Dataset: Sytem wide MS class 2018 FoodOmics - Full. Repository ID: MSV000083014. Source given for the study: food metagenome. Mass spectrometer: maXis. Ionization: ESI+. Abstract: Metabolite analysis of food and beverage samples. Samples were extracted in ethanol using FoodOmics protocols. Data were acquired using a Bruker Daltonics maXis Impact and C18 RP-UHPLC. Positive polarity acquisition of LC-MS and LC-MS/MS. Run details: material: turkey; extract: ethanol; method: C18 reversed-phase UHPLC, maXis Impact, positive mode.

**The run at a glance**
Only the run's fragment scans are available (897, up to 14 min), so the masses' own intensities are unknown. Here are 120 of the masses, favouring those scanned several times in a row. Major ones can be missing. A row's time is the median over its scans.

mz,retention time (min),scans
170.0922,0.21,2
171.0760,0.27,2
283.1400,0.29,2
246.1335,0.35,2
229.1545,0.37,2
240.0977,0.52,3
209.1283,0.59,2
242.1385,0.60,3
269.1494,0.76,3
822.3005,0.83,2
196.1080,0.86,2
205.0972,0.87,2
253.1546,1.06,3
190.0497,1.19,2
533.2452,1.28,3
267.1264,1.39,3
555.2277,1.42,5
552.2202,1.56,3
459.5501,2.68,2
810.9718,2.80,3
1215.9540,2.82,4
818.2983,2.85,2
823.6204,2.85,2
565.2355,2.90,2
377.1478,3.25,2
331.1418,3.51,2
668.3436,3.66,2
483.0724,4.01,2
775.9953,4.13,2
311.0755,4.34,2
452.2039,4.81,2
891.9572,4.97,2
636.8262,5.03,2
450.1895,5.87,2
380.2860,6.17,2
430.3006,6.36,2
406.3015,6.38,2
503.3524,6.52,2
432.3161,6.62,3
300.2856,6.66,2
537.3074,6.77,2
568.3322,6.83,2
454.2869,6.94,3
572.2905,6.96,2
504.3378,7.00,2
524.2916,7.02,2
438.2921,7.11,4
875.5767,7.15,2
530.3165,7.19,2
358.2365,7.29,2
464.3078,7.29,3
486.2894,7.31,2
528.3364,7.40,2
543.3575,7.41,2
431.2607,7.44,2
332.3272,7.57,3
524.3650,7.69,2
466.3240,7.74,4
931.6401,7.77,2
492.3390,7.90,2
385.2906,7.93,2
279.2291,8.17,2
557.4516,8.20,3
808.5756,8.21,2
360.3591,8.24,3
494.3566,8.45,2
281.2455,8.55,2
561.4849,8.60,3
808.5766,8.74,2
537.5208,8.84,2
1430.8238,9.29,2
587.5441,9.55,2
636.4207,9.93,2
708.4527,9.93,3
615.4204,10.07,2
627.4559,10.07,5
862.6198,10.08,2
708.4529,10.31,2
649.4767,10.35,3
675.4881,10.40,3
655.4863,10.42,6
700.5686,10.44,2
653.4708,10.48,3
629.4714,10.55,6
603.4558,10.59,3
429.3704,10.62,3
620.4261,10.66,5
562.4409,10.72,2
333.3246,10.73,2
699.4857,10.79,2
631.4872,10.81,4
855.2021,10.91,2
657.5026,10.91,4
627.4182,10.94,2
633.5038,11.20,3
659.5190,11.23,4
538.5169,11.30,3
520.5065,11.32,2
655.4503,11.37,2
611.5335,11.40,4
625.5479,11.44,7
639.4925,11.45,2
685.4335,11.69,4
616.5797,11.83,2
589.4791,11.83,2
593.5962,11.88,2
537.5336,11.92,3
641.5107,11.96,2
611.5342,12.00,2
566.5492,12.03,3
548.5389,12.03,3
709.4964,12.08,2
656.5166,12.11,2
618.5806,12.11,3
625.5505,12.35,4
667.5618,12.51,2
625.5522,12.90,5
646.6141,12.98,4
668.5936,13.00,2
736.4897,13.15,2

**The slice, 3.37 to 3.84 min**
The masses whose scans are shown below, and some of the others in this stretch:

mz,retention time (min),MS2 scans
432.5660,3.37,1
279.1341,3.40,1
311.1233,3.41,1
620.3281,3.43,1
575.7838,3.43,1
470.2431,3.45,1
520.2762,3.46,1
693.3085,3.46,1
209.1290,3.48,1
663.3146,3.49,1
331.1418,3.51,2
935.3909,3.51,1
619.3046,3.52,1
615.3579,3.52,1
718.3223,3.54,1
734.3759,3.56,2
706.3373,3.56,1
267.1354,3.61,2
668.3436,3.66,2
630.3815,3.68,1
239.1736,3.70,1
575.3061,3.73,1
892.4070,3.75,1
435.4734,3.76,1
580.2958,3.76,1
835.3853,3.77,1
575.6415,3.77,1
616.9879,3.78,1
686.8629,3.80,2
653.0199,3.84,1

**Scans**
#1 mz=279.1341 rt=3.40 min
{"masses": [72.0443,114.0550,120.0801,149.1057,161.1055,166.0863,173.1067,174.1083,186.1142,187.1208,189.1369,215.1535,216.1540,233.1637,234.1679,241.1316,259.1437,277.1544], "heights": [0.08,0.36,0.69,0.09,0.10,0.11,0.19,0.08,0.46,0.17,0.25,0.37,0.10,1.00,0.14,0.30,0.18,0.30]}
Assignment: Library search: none. No confident formula. Low-mass fragments fit 120.0801 C8H10N+, 114.0550 C5H8NO2+, 72.0443 C3H6NO+.

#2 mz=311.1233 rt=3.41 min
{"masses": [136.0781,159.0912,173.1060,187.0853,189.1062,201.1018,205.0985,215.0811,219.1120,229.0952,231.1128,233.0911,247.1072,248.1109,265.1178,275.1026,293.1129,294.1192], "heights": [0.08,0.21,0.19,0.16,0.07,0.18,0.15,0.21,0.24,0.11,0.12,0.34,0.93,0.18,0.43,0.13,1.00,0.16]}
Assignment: Ion C14H19N2O6+, likely [M+H]+ of C14H18N2O6; structure open. Confidence 0.89.
Peak assignments:
  m/z 159.0912 C10H11N2+
  m/z 173.1060 C11H13N2+
  m/z 187.0853 C11H11N2O+
  m/z 201.1018 C12H13N2O+
  m/z 215.0811 C12H11N2O2+
  m/z 219.1120 C12H15N2O2+
  m/z 229.0952 C13H13N2O2+
  m/z 231.1128 C13H15N2O2+
  m/z 233.0911 C12H13N2O3+
  m/z 247.1072 C13H15N2O3+
  m/z 265.1178 C13H17N2O4+
  m/z 275.1026 C14H15N2O4+
  m/z 293.1129 C14H17N2O5+

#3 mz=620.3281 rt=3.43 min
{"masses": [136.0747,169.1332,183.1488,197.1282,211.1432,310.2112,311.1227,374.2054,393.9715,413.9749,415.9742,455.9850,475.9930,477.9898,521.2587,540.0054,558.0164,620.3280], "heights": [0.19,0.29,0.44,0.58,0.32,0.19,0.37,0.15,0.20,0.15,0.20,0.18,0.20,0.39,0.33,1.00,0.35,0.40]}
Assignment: Ion C30H46N5O9+, likely [M+H]+ of C30H45N5O9; structure open.

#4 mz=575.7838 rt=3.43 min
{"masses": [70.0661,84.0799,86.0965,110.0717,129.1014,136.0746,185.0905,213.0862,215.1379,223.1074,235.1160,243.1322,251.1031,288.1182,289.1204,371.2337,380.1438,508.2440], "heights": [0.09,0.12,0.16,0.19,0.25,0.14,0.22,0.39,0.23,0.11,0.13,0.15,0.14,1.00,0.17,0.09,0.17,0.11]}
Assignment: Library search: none. No confident formula. Low-mass fragments fit 86.0965 C5H12N+, 84.0799 C5H10N+, 70.0661 C4H8N+.

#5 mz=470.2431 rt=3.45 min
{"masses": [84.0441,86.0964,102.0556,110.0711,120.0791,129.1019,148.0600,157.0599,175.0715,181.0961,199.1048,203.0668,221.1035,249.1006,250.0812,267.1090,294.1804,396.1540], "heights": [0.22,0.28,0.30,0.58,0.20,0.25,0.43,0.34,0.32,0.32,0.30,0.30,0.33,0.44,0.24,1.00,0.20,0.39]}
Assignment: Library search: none. No confident formula. Low-mass fragments fit 102.0556 C4H8NO2+, 86.0964 C5H12N+, 84.0441 C4H6NO+.

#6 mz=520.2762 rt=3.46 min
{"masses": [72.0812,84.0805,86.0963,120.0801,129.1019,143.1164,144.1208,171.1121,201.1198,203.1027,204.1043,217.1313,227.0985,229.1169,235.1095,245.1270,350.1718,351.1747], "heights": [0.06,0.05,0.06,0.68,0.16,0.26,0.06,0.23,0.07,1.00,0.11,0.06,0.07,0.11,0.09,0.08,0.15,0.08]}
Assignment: Ion C25H38N5O7+, likely [M+H]+ of C25H37N5O7; structure open. Confidence 0.96. Likely class: Polypeptides.
Peak assignments:
  m/z 72.0812 C4H10N+
  m/z 84.0805 C5H10N+
  m/z 86.0963 C5H12N+
  m/z 120.0801 C8H10N+
  m/z 129.1019 C6H13N2O+
  m/z 143.1164 C7H15N2O+
  m/z 171.1121 C8H15N2O2+
  m/z 217.1313 C13H17N2O+
  m/z 229.1169 C10H17N2O4+
  m/z 235.1095 C17H15O+
  m/z 245.1270 C14H17N2O2+
  m/z 350.1718 C22H24NO3+
  m/z 351.1747 C19H27O6+

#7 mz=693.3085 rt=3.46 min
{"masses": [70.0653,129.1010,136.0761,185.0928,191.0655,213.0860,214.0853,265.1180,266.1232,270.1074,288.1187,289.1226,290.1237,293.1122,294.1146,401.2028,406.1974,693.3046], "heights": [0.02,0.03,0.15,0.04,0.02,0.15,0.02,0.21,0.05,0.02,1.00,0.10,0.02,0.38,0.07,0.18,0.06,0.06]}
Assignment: Ion C31H45N6O12+, likely [M+H]+ of C31H44N6O12; structure open. Confidence 0.96. Likely class: Polypeptides.
Peak assignments:
  m/z 136.0761 C8H10NO+
  m/z 693.3046 C31H45N6O12+ precursor

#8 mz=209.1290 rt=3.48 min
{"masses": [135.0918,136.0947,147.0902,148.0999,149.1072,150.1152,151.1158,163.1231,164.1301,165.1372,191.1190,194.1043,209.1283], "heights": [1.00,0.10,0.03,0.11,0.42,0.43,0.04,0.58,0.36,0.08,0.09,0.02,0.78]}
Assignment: The ion is C11H17N2O2+. Confidence 1.00.
Peak assignments:
  m/z 135.0918 C8H11N2+
  m/z 149.1072 C9H13N2+
  m/z 163.1231 C10H15N2+
  m/z 165.1372 C10H17N2+
  m/z 209.1283 C11H17N2O2+ precursor

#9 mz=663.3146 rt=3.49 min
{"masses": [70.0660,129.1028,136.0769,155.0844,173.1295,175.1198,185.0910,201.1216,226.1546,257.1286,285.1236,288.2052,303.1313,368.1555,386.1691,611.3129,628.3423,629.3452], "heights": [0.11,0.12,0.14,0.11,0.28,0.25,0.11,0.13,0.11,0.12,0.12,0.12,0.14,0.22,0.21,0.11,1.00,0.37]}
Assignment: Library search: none. No confident formula. Low-mass fragments fit 155.0844 C12H11+, 70.0660 C4H8N+.

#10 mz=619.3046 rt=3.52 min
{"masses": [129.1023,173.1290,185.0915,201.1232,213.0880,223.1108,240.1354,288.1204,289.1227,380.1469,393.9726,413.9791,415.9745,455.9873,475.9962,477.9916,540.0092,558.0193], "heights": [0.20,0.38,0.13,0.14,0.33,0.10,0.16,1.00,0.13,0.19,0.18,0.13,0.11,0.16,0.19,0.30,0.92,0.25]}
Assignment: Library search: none. No confident formula. Low-mass fragments fit 129.1023 C6H13N2O+.

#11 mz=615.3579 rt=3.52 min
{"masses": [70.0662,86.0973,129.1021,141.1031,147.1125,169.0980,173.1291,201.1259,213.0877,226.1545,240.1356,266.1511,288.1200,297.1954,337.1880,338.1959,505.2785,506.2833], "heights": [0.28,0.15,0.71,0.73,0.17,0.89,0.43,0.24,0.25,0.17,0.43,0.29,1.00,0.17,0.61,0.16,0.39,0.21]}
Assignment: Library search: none. No confident formula. Low-mass fragments fit 86.0973 C5H12N+.

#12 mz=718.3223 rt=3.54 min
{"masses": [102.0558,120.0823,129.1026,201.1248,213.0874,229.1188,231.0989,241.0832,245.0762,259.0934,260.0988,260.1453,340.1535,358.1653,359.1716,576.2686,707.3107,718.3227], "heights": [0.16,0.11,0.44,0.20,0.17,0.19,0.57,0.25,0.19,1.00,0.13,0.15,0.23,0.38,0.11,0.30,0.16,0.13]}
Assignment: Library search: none. No confident formula. Low-mass fragments fit 129.1026 C6H13N2O+.

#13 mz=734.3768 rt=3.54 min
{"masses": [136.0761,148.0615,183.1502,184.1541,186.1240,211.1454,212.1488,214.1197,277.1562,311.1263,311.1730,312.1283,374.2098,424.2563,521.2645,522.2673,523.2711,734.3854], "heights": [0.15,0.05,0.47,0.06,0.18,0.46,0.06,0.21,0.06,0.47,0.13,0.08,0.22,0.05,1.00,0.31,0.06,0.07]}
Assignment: Ion C34H52N7O11+, likely [M+H]+ of C34H51N7O11; structure open. Confidence 0.97.
Peak assignments:
  m/z 136.0761 C8H10NO+
  m/z 148.0615 C6H6N5+
  m/z 211.1454 C16H19+
  m/z 214.1197 C14H16NO+
  m/z 277.1562 C20H21O+
  m/z 311.1730 C19H23N2O2+
  m/z 424.2563 C25H34N3O3+

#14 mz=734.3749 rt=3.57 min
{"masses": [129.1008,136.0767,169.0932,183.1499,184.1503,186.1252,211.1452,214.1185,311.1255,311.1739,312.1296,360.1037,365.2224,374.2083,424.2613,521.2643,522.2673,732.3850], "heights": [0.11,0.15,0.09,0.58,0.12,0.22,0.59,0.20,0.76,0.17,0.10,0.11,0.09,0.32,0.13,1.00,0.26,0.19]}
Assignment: Ion C34H52N7O11+, likely [M+H]+ of C34H51N7O11; structure open. Confidence 0.96.
Peak assignments:
  m/z 129.1008 C6H13N2O+
  m/z 186.1252 C13H16N+
  m/z 211.1452 C16H19+

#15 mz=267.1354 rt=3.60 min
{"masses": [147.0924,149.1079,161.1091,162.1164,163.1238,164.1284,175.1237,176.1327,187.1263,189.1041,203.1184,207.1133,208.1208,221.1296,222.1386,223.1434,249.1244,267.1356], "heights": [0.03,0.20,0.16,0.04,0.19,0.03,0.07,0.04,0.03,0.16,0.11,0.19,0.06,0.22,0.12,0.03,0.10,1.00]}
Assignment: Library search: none. Ranked ion formulas (unconfirmed): C10H23N2O4S+ 0.60; C11H24O5P+ 0.39. Top candidate: [M+H]+ of C10H22N2O4S. Under C10H23N2O4S+: assigned ions: 249.1244 C10H21N2O3S+, 221.1296 C9H21N2O2S+, 207.1133 C8H19N2O2S+, 203.1184 C9H19N2OS+, 189.1041 C8H17N2OS+, 187.1263 C9H19N2S+, 175.1237 C8H19N2S+, 163.1238 C7H19N2S+, 161.1091 C7H17N2S+, 149.1079 C6H17N2S+, 147.0924 C6H15N2S+. Mass differences fit H2O to 249.1244, CH2O2 to 221.1296, C2H4O2 to 207.1133, CH2O2 + H2O to 203.1184.

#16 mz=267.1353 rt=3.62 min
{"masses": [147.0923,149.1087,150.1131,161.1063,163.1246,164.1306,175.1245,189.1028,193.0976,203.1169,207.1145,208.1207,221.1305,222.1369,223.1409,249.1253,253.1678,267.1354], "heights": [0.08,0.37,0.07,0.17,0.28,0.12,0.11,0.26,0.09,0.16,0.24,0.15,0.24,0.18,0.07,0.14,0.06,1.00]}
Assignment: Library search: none. Ranked ion formulas (unconfirmed): C10H23N2O4S+ 0.61; C11H24O5P+ 0.34. Top candidate: [M+H]+ of C10H22N2O4S. Under C10H23N2O4S+: assigned product ions: 249.1253 C10H21N2O3S+, 221.1305 C9H21N2O2S+, 207.1145 C8H19N2O2S+, 193.0976 C7H17N2O2S+, 189.1028 C8H17N2OS+, 175.1245 C8H19N2S+, 163.1246 C7H19N2S+, 161.1063 C10H13N2+, 149.1087 C6H17N2S+, 147.0923 C6H15N2S+. Mass differences fit H2O to 249.1253, CH2O2 to 221.1305, C2H4O2 to 207.1145.

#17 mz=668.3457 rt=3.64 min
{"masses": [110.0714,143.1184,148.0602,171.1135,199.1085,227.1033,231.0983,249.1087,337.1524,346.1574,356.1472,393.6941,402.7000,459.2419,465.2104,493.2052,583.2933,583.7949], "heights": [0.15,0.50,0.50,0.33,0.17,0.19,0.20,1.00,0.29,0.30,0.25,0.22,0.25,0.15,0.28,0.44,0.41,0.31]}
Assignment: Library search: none. No confident formula.

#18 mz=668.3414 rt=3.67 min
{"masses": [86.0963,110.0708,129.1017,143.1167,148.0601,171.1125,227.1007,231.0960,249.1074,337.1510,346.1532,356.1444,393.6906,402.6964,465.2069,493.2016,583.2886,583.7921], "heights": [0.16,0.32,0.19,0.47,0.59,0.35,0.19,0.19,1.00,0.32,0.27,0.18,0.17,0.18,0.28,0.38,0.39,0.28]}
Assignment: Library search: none. No confident formula. Low-mass fragments fit 86.0963 C5H12N+.

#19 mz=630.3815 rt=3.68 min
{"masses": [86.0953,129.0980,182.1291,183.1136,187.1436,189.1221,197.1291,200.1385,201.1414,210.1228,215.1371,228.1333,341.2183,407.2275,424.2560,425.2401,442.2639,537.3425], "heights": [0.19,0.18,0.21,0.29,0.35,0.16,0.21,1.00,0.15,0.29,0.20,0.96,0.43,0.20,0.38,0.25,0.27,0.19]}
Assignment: Ion C28H52N7O9+, likely [M+H]+ of C28H51N7O9; structure open. Confidence 0.90.
Peak assignments:
  m/z 86.0953 C5H12N+
  m/z 183.1136 C14H15+
  m/z 187.1436 C9H19N2O2+
  m/z 189.1221 C8H17N2O3+
  m/z 197.1291 C15H17+
  m/z 200.1385 C9H18N3O2+
  m/z 210.1228 C10H16N3O2+
  m/z 215.1371 C10H19N2O3+
  m/z 228.1333 C10H18N3O3+
  m/z 425.2401 C25H33N2O4+
  m/z 537.3425 C24H49N4O9+

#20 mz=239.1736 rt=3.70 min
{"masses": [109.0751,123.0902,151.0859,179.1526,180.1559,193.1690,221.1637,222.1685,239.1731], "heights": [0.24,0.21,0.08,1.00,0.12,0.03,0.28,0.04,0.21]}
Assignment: Ion C13H23N2O2+, likely [M+H]+ of C13H22N2O2; structure open. Confidence 0.84.
Peak assignments:
  m/z 109.0751 C6H9N2+
  m/z 123.0902 C7H11N2+
  m/z 151.0859 C8H11N2O+
  m/z 179.1526 C11H19N2+
  m/z 221.1637 C13H21N2O+
  m/z 239.1731 C13H23N2O2+ precursor

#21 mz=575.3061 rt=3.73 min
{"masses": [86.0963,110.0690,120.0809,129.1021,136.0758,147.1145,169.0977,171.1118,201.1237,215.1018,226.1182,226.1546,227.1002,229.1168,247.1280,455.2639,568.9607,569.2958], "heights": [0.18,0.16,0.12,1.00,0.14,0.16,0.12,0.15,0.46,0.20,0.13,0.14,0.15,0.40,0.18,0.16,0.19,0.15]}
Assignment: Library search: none. No confident formula. Low-mass fragments fit 86.0963 C5H12N+.

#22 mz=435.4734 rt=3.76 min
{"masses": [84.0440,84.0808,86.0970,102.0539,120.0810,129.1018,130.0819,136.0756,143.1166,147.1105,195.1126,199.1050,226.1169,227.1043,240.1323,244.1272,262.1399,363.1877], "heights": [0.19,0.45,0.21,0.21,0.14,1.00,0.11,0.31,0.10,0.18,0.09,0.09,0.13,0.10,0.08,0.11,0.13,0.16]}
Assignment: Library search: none. No confident formula. Low-mass fragments fit 147.1105 C6H15N2O2+, 102.0539 C4H8NO2+, 86.0970 C5H12N+, 84.0808 C5H10N+, 84.0440 C4H6NO+.

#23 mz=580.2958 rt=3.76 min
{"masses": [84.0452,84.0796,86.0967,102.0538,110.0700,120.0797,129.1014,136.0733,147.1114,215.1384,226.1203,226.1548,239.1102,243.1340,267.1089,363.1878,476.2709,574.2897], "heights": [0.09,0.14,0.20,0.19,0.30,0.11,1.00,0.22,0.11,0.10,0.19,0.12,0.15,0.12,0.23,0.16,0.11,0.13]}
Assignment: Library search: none. No confident formula. Low-mass fragments fit 102.0538 C4H8NO2+, 86.0967 C5H12N+, 84.0796 C5H10N+, 84.0452 C4H6NO+.

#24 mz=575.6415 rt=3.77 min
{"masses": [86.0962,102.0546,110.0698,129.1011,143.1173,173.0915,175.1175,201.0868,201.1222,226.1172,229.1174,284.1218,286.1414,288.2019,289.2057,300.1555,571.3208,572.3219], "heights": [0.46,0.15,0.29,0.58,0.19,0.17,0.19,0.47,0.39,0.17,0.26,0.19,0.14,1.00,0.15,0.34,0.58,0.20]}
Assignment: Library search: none. No confident formula. Low-mass fragments fit 102.0546 C4H8NO2+, 86.0962 C5H12N+.

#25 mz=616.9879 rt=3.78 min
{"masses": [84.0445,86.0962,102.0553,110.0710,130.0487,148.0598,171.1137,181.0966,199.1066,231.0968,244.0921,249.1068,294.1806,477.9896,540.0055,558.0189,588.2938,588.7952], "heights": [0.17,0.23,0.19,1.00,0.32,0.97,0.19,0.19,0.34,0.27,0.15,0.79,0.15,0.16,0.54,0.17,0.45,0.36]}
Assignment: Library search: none. No confident formula. Low-mass fragments fit 102.0553 C4H8NO2+, 86.0962 C5H12N+, 84.0445 C4H6NO+.

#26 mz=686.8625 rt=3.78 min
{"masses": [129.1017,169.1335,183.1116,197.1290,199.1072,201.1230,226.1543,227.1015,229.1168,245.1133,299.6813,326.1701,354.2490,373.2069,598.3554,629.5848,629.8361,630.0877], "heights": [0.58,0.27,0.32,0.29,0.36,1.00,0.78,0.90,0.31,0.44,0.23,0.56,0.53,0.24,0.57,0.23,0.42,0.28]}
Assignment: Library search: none. No confident formula. Low-mass fragments fit 169.1335 C9H17N2O+.

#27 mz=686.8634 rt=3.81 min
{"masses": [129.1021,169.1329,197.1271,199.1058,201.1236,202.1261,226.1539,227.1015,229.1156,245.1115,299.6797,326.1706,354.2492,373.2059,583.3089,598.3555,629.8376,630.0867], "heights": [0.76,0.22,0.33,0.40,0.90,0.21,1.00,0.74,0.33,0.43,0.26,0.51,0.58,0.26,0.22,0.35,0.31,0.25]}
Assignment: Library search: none. No confident formula.

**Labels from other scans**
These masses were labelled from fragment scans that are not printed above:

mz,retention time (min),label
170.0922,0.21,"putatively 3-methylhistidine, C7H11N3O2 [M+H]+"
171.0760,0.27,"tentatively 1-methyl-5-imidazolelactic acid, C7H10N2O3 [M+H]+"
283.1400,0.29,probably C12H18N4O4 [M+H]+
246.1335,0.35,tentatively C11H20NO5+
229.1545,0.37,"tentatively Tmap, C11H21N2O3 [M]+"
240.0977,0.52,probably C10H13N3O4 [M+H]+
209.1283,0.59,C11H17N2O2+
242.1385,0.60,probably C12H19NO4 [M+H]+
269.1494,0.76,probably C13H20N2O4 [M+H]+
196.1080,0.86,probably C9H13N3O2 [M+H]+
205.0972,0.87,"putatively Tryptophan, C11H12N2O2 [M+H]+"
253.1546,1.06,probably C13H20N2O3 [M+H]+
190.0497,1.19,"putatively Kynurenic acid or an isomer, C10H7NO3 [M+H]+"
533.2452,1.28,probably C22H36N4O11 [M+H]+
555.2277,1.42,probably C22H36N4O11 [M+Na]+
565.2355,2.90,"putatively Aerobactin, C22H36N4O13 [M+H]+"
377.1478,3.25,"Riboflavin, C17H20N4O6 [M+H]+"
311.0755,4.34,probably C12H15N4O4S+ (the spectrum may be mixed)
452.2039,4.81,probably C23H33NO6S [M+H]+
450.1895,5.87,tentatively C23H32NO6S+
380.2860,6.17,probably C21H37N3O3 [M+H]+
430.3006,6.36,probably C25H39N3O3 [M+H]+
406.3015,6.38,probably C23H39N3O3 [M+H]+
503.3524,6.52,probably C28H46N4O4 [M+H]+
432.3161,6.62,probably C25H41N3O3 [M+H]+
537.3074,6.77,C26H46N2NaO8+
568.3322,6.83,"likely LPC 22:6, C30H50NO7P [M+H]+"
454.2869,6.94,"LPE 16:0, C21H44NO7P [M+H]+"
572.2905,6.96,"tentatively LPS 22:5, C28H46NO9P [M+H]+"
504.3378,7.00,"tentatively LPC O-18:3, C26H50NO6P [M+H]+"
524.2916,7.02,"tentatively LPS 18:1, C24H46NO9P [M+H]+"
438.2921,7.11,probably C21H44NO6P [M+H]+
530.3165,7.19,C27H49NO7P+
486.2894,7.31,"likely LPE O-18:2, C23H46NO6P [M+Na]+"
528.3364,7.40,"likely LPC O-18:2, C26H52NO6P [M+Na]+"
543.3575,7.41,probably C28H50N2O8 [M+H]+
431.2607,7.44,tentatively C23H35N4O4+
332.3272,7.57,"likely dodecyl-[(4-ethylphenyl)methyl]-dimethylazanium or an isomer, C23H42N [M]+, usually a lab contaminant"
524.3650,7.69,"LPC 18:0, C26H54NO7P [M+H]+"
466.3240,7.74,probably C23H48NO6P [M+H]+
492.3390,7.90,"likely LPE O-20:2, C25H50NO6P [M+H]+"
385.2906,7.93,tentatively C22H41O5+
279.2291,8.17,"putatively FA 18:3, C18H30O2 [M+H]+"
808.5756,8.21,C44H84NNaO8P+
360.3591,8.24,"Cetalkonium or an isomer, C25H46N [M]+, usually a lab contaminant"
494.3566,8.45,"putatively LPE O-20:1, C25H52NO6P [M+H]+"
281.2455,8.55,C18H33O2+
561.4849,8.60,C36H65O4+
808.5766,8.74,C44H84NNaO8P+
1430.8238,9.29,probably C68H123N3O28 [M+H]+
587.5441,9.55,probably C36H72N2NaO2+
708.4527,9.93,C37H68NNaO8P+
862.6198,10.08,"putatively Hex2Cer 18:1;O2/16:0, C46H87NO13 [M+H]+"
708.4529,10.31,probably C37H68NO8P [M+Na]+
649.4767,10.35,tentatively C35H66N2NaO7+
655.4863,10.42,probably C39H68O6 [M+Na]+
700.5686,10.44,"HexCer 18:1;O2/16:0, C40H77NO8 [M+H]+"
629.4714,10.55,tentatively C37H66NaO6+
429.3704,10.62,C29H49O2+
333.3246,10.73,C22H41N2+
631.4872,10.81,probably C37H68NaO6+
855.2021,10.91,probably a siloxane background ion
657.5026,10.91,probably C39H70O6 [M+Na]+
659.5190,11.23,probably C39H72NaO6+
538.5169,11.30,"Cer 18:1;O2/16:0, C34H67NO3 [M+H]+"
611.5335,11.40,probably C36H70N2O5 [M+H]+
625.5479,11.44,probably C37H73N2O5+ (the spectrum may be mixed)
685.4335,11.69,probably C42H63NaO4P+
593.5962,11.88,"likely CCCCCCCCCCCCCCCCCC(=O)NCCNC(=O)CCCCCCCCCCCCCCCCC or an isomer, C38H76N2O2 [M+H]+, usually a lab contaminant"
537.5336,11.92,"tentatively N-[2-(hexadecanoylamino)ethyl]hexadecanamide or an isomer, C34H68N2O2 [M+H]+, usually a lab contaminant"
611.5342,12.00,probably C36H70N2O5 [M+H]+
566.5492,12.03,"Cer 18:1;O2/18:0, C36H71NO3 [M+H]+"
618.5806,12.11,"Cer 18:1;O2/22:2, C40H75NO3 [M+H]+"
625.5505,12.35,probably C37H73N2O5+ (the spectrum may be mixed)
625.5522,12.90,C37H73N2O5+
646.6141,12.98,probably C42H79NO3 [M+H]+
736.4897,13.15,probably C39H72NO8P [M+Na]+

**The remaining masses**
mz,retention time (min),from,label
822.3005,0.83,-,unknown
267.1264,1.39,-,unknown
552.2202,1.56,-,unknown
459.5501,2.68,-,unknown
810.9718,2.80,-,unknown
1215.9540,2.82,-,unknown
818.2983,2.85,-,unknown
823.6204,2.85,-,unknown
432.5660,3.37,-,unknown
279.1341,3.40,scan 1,unknown
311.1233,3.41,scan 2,probably C14H18N2O6 [M+H]+
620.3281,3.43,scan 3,probably C30H45N5O9 [M+H]+
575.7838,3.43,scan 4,unknown
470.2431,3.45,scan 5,unknown
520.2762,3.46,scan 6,probably C25H37N5O7 [M+H]+
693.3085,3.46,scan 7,probably C31H44N6O12 [M+H]+
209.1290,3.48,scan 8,C11H17N2O2+
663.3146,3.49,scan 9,unknown
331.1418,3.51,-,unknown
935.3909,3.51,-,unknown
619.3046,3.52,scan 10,unknown
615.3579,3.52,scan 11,unknown
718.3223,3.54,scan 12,unknown
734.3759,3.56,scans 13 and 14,probably C34H51N7O11 [M+H]+
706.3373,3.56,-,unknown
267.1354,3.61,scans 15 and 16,unknown
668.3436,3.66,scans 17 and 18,unknown
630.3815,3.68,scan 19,probably C28H51N7O9 [M+H]+
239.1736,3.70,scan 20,probably C13H22N2O2 [M+H]+
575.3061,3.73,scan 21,unknown
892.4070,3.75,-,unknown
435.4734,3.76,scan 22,unknown
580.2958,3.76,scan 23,unknown
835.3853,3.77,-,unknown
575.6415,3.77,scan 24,unknown
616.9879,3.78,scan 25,unknown
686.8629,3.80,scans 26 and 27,unknown
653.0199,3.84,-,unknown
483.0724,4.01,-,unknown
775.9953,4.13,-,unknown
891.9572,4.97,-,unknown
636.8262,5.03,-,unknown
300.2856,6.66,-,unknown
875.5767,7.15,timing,probably [2M+H]+ of the molecule that gives 438.2921 (C21H44NO6P)
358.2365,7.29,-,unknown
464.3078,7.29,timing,probably [M+H]+ of the molecule that gives 486.2894 (likely LPE O-18:2)
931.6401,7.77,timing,probably [2M+H]+ of the molecule that gives 466.3240 (C23H48NO6P)
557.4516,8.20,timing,probably [2M+H]+ of the molecule that gives 279.2291 (putatively FA 18:3)
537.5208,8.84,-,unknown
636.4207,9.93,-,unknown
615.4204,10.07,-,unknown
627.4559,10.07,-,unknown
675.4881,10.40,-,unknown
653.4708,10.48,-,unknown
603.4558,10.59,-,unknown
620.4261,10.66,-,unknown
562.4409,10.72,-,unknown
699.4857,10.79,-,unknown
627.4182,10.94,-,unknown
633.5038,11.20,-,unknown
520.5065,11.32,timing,probably [M+H-H2O]+ of the molecule that gives 538.5169 (Cer 18:1;O2/16:0)
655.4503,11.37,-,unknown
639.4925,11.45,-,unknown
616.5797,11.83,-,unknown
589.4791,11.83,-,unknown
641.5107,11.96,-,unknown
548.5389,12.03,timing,probably [M+H-H2O]+ of the molecule that gives 566.5492 (Cer 18:1;O2/18:0)
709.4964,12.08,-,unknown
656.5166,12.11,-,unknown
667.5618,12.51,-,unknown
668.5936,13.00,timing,probably [M+Na]+ of the molecule that gives 646.6141 (C42H79NO3)

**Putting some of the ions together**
- At 7.11 min, 2 masses probably come from one molecule, C21H44NO6P: 438.2921 [M+H]+ and 875.5767 [2M+H]+.
- At 7.31 min, 2 masses probably come from one molecule, likely LPE O-18:2 (C23H46NO6P): 486.2894 [M+Na]+ and 464.3078 [M+H]+.
- At 7.74 min, 2 masses probably come from one molecule, C23H48NO6P: 466.3240 [M+H]+ and 931.6401 [2M+H]+.
- At 8.17 min, 2 masses probably come from one molecule, putatively FA 18:3 (C18H30O2): 279.2291 [M+H]+ and 557.4516 [2M+H]+.
- At 11.30 min, 2 masses probably come from one molecule, Cer 18:1;O2/16:0 (C34H67NO3): 538.5169 [M+H]+ and 520.5065 [M+H-H2O]+.
- At 12.03 min, 2 masses probably come from one molecule, Cer 18:1;O2/18:0 (C36H71NO3): 566.5492 [M+H]+ and 548.5389 [M+H-H2O]+.
- At 12.98 min, 2 masses probably come from one molecule, C42H79NO3: 646.6141 [M+H]+ and 668.5936 [M+Na]+.